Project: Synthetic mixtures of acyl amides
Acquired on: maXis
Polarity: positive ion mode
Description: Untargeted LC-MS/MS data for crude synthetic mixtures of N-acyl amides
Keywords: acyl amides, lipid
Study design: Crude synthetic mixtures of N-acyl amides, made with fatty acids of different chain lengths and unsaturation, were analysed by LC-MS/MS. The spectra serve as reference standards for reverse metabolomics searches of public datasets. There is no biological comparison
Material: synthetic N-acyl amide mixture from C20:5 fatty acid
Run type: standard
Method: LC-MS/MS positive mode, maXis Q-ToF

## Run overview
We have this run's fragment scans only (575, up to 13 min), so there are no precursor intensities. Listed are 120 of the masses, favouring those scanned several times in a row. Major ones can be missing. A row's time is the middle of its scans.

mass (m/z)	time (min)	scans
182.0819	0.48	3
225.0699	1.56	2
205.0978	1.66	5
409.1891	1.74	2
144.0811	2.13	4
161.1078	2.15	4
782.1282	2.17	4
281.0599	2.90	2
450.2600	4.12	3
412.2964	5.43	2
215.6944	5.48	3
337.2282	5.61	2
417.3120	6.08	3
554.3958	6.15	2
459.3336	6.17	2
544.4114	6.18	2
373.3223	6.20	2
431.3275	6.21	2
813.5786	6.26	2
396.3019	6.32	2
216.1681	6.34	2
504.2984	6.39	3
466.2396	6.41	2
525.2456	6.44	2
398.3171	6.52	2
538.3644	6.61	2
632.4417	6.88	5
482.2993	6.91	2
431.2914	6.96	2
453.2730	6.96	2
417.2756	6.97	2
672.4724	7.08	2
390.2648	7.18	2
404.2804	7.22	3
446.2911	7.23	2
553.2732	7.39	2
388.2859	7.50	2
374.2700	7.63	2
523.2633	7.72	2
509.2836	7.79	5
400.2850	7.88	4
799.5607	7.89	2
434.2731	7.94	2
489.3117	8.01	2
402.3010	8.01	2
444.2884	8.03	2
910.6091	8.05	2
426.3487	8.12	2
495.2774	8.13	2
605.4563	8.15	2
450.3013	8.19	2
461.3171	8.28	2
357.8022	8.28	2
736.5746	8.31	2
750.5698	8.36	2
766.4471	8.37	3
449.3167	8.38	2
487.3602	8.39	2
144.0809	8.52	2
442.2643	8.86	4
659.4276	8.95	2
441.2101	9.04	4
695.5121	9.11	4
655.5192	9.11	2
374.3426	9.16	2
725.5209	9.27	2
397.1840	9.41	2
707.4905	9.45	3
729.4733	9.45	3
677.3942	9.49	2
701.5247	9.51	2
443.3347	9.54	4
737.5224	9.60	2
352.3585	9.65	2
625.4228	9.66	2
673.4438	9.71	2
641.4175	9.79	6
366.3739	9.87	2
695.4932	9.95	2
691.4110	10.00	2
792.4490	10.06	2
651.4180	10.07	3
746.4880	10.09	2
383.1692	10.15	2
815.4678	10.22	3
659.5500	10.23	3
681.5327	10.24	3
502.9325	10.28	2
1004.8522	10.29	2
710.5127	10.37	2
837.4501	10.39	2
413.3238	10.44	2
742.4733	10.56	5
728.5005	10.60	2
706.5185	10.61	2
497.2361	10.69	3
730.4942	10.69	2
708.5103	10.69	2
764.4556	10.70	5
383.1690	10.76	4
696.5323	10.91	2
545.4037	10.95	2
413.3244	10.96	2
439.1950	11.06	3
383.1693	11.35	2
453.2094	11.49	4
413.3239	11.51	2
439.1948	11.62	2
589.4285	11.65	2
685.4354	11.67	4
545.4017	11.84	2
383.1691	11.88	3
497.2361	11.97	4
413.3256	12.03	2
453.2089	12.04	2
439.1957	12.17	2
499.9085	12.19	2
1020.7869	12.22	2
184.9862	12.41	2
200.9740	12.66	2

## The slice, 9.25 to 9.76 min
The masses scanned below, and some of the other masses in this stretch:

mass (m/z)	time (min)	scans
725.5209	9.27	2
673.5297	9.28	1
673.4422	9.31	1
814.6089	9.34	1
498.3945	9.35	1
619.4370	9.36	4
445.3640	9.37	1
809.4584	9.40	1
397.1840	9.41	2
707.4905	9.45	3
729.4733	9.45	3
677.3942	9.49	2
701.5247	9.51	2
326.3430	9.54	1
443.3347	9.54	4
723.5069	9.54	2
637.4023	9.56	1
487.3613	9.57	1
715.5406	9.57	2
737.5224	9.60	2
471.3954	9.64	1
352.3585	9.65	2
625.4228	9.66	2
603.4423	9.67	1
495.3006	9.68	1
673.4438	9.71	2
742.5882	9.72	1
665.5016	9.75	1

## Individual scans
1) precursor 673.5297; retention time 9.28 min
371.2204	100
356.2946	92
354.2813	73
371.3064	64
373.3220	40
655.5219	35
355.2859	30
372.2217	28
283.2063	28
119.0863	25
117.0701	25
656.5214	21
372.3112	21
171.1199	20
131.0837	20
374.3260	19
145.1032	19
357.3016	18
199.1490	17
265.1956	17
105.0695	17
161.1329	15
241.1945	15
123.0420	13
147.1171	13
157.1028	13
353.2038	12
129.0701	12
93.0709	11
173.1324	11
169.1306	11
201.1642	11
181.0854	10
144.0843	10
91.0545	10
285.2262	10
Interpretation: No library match. No formula scored well. Fragments with one fitting formula: 173.1324 C13H17+, 161.1329 C12H17+, 147.1171 C11H15+, 129.0701 C10H9+, 119.0863 C9H11+, 117.0701 C9H9+, 105.0695 C8H9+, 91.0545 C7H7+.

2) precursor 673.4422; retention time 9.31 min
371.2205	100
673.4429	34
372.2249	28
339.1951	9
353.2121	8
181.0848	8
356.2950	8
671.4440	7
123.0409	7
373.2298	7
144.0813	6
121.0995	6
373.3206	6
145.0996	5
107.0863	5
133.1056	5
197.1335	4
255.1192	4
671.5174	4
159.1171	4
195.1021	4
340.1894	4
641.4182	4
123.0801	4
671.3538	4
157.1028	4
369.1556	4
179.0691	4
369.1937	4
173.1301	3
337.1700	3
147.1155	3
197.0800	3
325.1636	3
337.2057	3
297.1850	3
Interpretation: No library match. No formula scored well. Fragments with one fitting formula: 144.0813 C10H10N+, 107.0863 C8H11+.

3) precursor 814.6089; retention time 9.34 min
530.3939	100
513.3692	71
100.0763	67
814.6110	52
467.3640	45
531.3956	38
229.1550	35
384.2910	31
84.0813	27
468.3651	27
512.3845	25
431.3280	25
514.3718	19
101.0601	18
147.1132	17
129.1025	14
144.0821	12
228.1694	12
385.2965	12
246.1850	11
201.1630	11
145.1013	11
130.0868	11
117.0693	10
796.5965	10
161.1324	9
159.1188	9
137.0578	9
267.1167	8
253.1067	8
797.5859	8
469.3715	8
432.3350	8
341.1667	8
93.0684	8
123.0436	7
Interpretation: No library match. No formula scored well. Fragments with one fitting formula: 161.1324 C12H17+, 147.1132 C6H15N2O2+, 145.1013 C11H13+, 130.0868 C6H12NO2+, 129.1025 C6H13N2O+, 101.0601 C5H9O2+, 100.0763 C5H10NO+, 84.0813 C5H10N+.

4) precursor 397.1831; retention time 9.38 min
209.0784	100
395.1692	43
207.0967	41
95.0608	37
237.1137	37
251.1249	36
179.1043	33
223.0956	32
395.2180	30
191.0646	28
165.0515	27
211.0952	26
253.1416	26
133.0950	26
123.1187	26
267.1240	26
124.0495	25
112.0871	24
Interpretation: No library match. No formula scored well. Losses from the precursor: C6H10O4 to 251.1249. Fragments with one fitting formula: 112.0871 C5H10N3+, 95.0608 C5H7N2+.

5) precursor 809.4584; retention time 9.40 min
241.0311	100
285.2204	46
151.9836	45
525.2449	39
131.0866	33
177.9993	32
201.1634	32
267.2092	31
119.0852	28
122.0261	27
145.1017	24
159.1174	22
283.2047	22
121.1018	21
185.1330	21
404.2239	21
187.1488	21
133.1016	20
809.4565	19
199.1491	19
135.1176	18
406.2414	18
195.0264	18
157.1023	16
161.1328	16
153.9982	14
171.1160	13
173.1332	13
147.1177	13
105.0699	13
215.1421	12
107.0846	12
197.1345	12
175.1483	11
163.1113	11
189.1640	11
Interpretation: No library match. No formula scored well. Fragments with one fitting formula: 173.1332 C13H17+, 161.1328 C12H17+, 159.1174 C12H15+, 147.1177 C11H15+, 145.1017 C11H13+, 135.1176 C10H15+, 133.1016 C10H13+, 121.1018 C9H13+, 119.0852 C9H11+, 105.0699 C8H9+.

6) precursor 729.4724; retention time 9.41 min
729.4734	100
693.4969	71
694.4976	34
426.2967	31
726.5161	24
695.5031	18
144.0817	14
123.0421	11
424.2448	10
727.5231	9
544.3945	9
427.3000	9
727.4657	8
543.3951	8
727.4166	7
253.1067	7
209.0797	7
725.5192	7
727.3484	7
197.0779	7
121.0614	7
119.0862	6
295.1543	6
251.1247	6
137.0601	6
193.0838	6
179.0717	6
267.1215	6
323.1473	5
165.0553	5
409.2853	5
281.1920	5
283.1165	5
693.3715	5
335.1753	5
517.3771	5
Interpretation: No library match. No formula scored well. Losses from the precursor: HCl to 693.4969. Fragments with one fitting formula: 144.0817 C10H10N+, 119.0862 C9H11+.

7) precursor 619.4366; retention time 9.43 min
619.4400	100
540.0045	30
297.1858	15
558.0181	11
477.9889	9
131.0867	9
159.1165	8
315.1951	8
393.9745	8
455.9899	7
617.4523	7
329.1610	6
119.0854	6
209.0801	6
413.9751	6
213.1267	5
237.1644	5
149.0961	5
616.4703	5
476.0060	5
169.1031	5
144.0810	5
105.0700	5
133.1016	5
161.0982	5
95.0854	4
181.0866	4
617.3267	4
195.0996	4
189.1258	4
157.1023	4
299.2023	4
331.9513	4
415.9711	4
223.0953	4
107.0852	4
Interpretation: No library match. No formula scored well. Fragments with one fitting formula: 159.1165 C12H15+, 144.0810 C10H10N+, 133.1016 C10H13+, 119.0854 C9H11+, 107.0852 C8H11+, 105.0700 C8H9+, 95.0854 C7H11+.

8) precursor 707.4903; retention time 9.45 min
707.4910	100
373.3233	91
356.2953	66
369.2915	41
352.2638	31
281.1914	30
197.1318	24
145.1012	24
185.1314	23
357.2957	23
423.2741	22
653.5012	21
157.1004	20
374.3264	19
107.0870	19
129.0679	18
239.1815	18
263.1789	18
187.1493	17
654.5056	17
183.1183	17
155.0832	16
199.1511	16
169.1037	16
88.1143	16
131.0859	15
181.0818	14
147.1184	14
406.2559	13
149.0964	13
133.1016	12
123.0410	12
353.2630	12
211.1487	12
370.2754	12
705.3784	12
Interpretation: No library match. No formula scored well. Fragments with one fitting formula: 149.0964 C10H13O+, 145.1012 C11H13+, 133.1016 C10H13+, 131.0859 C10H11+.

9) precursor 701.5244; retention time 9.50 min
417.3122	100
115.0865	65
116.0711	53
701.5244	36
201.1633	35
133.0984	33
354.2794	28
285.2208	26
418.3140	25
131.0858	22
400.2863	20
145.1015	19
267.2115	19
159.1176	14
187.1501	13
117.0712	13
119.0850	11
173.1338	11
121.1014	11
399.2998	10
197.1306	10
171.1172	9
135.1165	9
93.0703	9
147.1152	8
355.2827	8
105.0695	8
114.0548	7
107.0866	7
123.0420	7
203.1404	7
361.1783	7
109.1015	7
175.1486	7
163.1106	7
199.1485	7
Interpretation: [M+H]+ of C45H68N2O4; a weak lead is CCC=CCC=CCC=CCC=CCC=CCCCC(=O)NCCCC(NC(=O)CCCC=CCC=CCC=CCC=CCC=CCC)C(=O)O or something close to it. Estimated probability 0.50.
Peak assignments: 93.0703: C7H9+; 105.0695: C8H9+; 107.0866: C8H11+; 109.1015: C8H13+; 114.0548: C5H8NO2+; 115.0865: C5H11N2O+; 116.0711: C5H10NO2+; 119.0850: C9H11+; 121.1014: C9H13+; 131.0858: C10H11+; 133.0984: C5H13N2O2+; 135.1165: C10H15+; 145.1015: C11H13+; 159.1176: C12H15+; 171.1172: C13H15+; 173.1338: C13H17+; 175.1486: C13H19+; 199.1485: C15H19+; 201.1633: C15H21+; 203.1404: C9H19N2O3+; 267.2115: C20H27+; 285.2208: C20H29O+; 354.2794: C24H36NO+; 399.2998: C25H39N2O2+; 400.2863: C25H38NO3+; 417.3122: C25H41N2O3+; 701.5244: C45H69N2O4+ (precursor)

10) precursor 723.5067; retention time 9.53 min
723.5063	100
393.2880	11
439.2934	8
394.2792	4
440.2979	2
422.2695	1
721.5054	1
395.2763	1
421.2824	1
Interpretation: Appears at about the same time as scan 9, and together they fit one molecule, C45H68N2O4, as [M+H]+ there and [M+Na]+ here. That would make the ion C45H68N2NaO4+.
Peak assignments: 393.2880: C24H38N2NaO+; 421.2824: C25H38N2NaO2+; 439.2934: C25H40N2NaO3+; 723.5063: C45H68N2NaO4+ (precursor)

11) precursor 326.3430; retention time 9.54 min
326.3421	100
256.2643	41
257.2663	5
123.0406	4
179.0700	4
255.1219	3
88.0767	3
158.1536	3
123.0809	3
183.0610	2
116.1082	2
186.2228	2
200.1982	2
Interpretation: Ion C21H44NO+, likely [M+H]+ of C21H43NO; structure open. Estimated probability 0.96.
Possible structures for C21H43NO [M+H]+ (probability): amylamine-C16:0, CCCCCCCCCCCCCCCC(=O)NCCCCC 16%; N-(3-methylbutyl)hexadecanamide, CCCCCCCCCCCCCCCC(=O)NCCC(C)C 10%; CCCCCCCCCCCCCCCC(=O)NCC(C)CC (in silico) 6%; something else 68%
Peak assignments: 88.0767: C4H10NO+; 116.1082: C6H14NO+; 158.1536: C9H20NO+; 186.2228: C12H28N+; 256.2643: C16H34NO+ (C5H10 lost); 326.3421: C21H44NO+ (precursor)

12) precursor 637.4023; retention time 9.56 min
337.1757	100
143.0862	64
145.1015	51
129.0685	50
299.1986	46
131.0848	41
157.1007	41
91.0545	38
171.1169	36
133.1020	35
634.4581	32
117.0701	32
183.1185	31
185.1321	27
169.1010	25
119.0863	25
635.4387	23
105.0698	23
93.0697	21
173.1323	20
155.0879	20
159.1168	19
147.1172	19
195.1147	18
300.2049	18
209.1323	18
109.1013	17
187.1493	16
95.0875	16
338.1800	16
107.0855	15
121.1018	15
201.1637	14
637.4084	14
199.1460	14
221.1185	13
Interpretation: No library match. No formula scored well. Fragments with one fitting formula: 173.1323 C13H17+, 171.1169 C13H15+, 169.1010 C13H13+, 159.1168 C12H15+, 147.1172 C11H15+, 145.1015 C11H13+, 143.0862 C11H11+, 133.1020 C10H13+, 121.1018 C9H13+, 119.0863 C9H11+, 117.0701 C9H9+, 109.1013 C8H13+, 107.0855 C8H11+, 105.0698 C8H9+, 93.0697 C7H9+, 91.0545 C7H7+.

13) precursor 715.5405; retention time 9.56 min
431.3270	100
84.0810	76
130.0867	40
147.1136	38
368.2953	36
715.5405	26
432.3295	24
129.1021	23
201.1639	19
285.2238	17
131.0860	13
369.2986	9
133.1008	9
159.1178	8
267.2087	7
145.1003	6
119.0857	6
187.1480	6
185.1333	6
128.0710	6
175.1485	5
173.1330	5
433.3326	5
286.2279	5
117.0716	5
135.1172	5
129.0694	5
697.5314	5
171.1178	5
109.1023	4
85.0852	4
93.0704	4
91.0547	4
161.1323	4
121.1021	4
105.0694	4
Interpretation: Ion C46H71N2O4+, likely [M+H]+ of C46H70N2O4; structure open. Estimated probability 0.86.
Possible structures for C46H70N2O4 [M+H]+ (probability): CCC=CCC=CCC=CCC=CCC=CCCCC(=O)NCCCCC(NC(=O)CCCC=CCC=CCC=CCC=CCC=CCC)C(=O)O 45%; CCC=CCC=CCC=CCC=CCC=CCCCC(=O)NC(CCCCN)C(=O)OC(=O)CCCC=CCC=CCC=CCC=CCC=CCC (in silico) 4%; something else 51%
Peak assignments: 84.0810: C5H10N+; 91.0547: C7H7+; 93.0704: C7H9+; 109.1023: C8H13+; 119.0857: C9H11+; 128.0710: C6H10NO2+; 129.0694: C10H9+; 129.1021: C6H13N2O+; 130.0867: C6H12NO2+; 131.0860: C10H11+; 133.1008: C10H13+; 135.1172: C10H15+; 147.1136: C6H15N2O2+; 159.1178: C12H15+; 161.1323: C12H17+; 171.1178: C13H15+; 173.1330: C13H17+; 175.1485: C13H19+; 185.1333: C14H17+; 187.1480: C14H19+; 201.1639: C15H21+; 368.2953: C25H38NO+; 431.3270: C26H43N2O3+; 697.5314: C46H69N2O3+ (H2O lost); 715.5405: C46H71N2O4+ (precursor)

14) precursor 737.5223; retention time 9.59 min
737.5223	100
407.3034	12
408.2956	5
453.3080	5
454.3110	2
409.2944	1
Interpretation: Appears at about the same time as scan 13, and together they fit one molecule, C46H70N2O4, as [M+H]+ there and [M+Na]+ here. [M+Na]+ of C46H70N2O4; a weak lead is CCC=CCC=CCC=CCC=CCC=CCCCC(=O)NCCCCC(NC(=O)CCCC=CCC=CCC=CCC=CCC=CCC)C(=O)O or something close to it. This ion alone may not settle the call. Estimated probability 0.51.
Peak assignments: 407.3034: C25H40N2NaO+; 409.2944: C25H40NNaO2+•; 453.3080: C26H42N2NaO3+; 737.5223: C46H70N2NaO4+ (precursor)

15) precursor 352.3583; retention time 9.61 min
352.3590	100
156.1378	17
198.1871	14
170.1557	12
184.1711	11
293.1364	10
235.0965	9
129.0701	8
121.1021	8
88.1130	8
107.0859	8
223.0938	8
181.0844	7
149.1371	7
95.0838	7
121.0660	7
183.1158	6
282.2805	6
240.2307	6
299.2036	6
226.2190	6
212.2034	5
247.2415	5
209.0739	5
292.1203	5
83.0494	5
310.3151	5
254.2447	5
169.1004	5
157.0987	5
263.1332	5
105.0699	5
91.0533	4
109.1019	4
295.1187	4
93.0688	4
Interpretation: Likely amylamine-C18:1, CCCCCCCCC=CCCCCCCCC(=O)NCCCCC or a close isomer (C23H45NO, [M+H]+).

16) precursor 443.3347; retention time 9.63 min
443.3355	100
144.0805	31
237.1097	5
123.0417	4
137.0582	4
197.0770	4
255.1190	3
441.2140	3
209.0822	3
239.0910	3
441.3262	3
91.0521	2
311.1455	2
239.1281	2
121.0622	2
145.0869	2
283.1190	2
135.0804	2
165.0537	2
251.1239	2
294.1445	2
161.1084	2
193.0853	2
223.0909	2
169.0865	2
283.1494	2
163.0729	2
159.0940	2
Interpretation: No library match. Formula candidates: C21H43N6O4+ 0.12. Fragments with one fitting formula: 161.1084 C10H13N2+, 145.0869 C7H13O3+, 144.0805 C10H10N+.

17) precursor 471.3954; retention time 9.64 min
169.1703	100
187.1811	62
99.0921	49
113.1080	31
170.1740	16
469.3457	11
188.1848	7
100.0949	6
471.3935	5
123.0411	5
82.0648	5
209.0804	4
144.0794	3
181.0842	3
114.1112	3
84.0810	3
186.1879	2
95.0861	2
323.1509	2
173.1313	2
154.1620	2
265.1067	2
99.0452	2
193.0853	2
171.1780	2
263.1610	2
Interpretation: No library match. Formula candidates: C30H51N2O2+ 0.78. Top candidate: [M+H]+ of C30H50N2O2. Under C30H51N2O2+: peaks explained: 187.1811 C10H23N2O+, 169.1703 C10H21N2+, 113.1080 C6H13N2+, 99.0921 C5H11N2+, 82.0648 C5H8N+.

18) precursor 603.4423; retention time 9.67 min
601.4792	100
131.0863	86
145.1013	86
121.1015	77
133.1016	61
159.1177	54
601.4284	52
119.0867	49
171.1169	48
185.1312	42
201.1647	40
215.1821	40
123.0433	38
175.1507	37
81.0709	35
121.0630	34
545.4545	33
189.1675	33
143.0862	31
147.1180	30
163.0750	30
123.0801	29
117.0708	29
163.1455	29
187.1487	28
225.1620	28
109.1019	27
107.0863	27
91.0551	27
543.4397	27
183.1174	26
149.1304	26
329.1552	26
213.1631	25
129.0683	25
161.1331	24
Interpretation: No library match. No formula scored well. Fragments with one fitting formula: 171.1169 C13H15+, 161.1331 C12H17+, 159.1177 C12H15+, 145.1013 C11H13+, 143.0862 C11H11+, 133.1016 C10H13+, 131.0863 C10H11+, 121.1015 C9H13+, 117.0708 C9H9+, 109.1019 C8H13+, 107.0863 C8H11+, 91.0551 C7H7+.

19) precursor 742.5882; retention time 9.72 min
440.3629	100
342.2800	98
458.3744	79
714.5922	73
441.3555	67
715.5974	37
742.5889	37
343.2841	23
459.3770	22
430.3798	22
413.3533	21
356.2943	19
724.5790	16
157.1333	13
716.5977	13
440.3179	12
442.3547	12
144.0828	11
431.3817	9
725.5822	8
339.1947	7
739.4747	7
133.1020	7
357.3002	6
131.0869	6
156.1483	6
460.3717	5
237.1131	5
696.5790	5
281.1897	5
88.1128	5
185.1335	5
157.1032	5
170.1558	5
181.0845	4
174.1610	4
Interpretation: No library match. No formula scored well. Losses from the precursor: H2O to 724.5790, CO to 714.5922. Fragments with one fitting formula: 133.1020 C10H13+.

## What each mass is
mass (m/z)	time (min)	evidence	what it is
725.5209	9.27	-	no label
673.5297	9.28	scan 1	no label
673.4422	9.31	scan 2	no label
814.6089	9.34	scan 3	no label
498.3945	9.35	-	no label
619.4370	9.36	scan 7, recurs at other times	no label (perhaps background, or a peak's tail)
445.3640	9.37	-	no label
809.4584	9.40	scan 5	no label
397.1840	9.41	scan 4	no label
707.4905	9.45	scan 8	no label
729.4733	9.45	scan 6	no label
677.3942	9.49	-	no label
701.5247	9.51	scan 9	tentatively CCC=CCC=CCC=CCC=CCC=CCCCC(=O)NCCCC(NC(=O)CCCC=CCC=CCC=CCC=CCC=CCC)C(=O)O or an isomer, C45H68N2O4 [M+H]+
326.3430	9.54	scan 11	probably C21H43NO [M+H]+
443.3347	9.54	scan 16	no label
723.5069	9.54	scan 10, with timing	probably [M+Na]+ of the molecule that gives 701.5247 (C45H68N2O4)
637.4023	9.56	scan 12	no label
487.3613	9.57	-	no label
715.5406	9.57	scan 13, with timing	probably [M+H]+ of the molecule that gives 737.5224 (C46H70N2O4)
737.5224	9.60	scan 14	tentatively CCC=CCC=CCC=CCC=CCC=CCCCC(=O)NCCCCC(NC(=O)CCCC=CCC=CCC=CCC=CCC=CCC)C(=O)O or an isomer, C46H70N2O4 [M+Na]+
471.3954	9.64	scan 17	no label
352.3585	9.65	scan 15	likely amylamine-C18:1 or an isomer, C23H45NO [M+H]+, usually a lab contaminant
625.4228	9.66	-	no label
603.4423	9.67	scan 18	no label
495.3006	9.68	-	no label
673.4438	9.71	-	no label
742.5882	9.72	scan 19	no label
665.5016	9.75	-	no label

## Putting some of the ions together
- At 9.51 min, 2 masses probably come from one molecule, tentatively CCC=CCC=CCC=CCC=CCC=CCCCC(=O)NCCCC(NC(=O)CCCC=CCC=CCC=CCC=CCC=CCC)C(=O)O or an isomer (C45H68N2O4): 701.5247 [M+H]+ and 723.5069 [M+Na]+.
- At 9.60 min, 2 masses probably come from one molecule, tentatively CCC=CCC=CCC=CCC=CCC=CCCCC(=O)NCCCCC(NC(=O)CCCC=CCC=CCC=CCC=CCC=CCC)C(=O)O or an isomer (C46H70N2O4): 737.5224 [M+Na]+ and 715.5406 [M+H]+.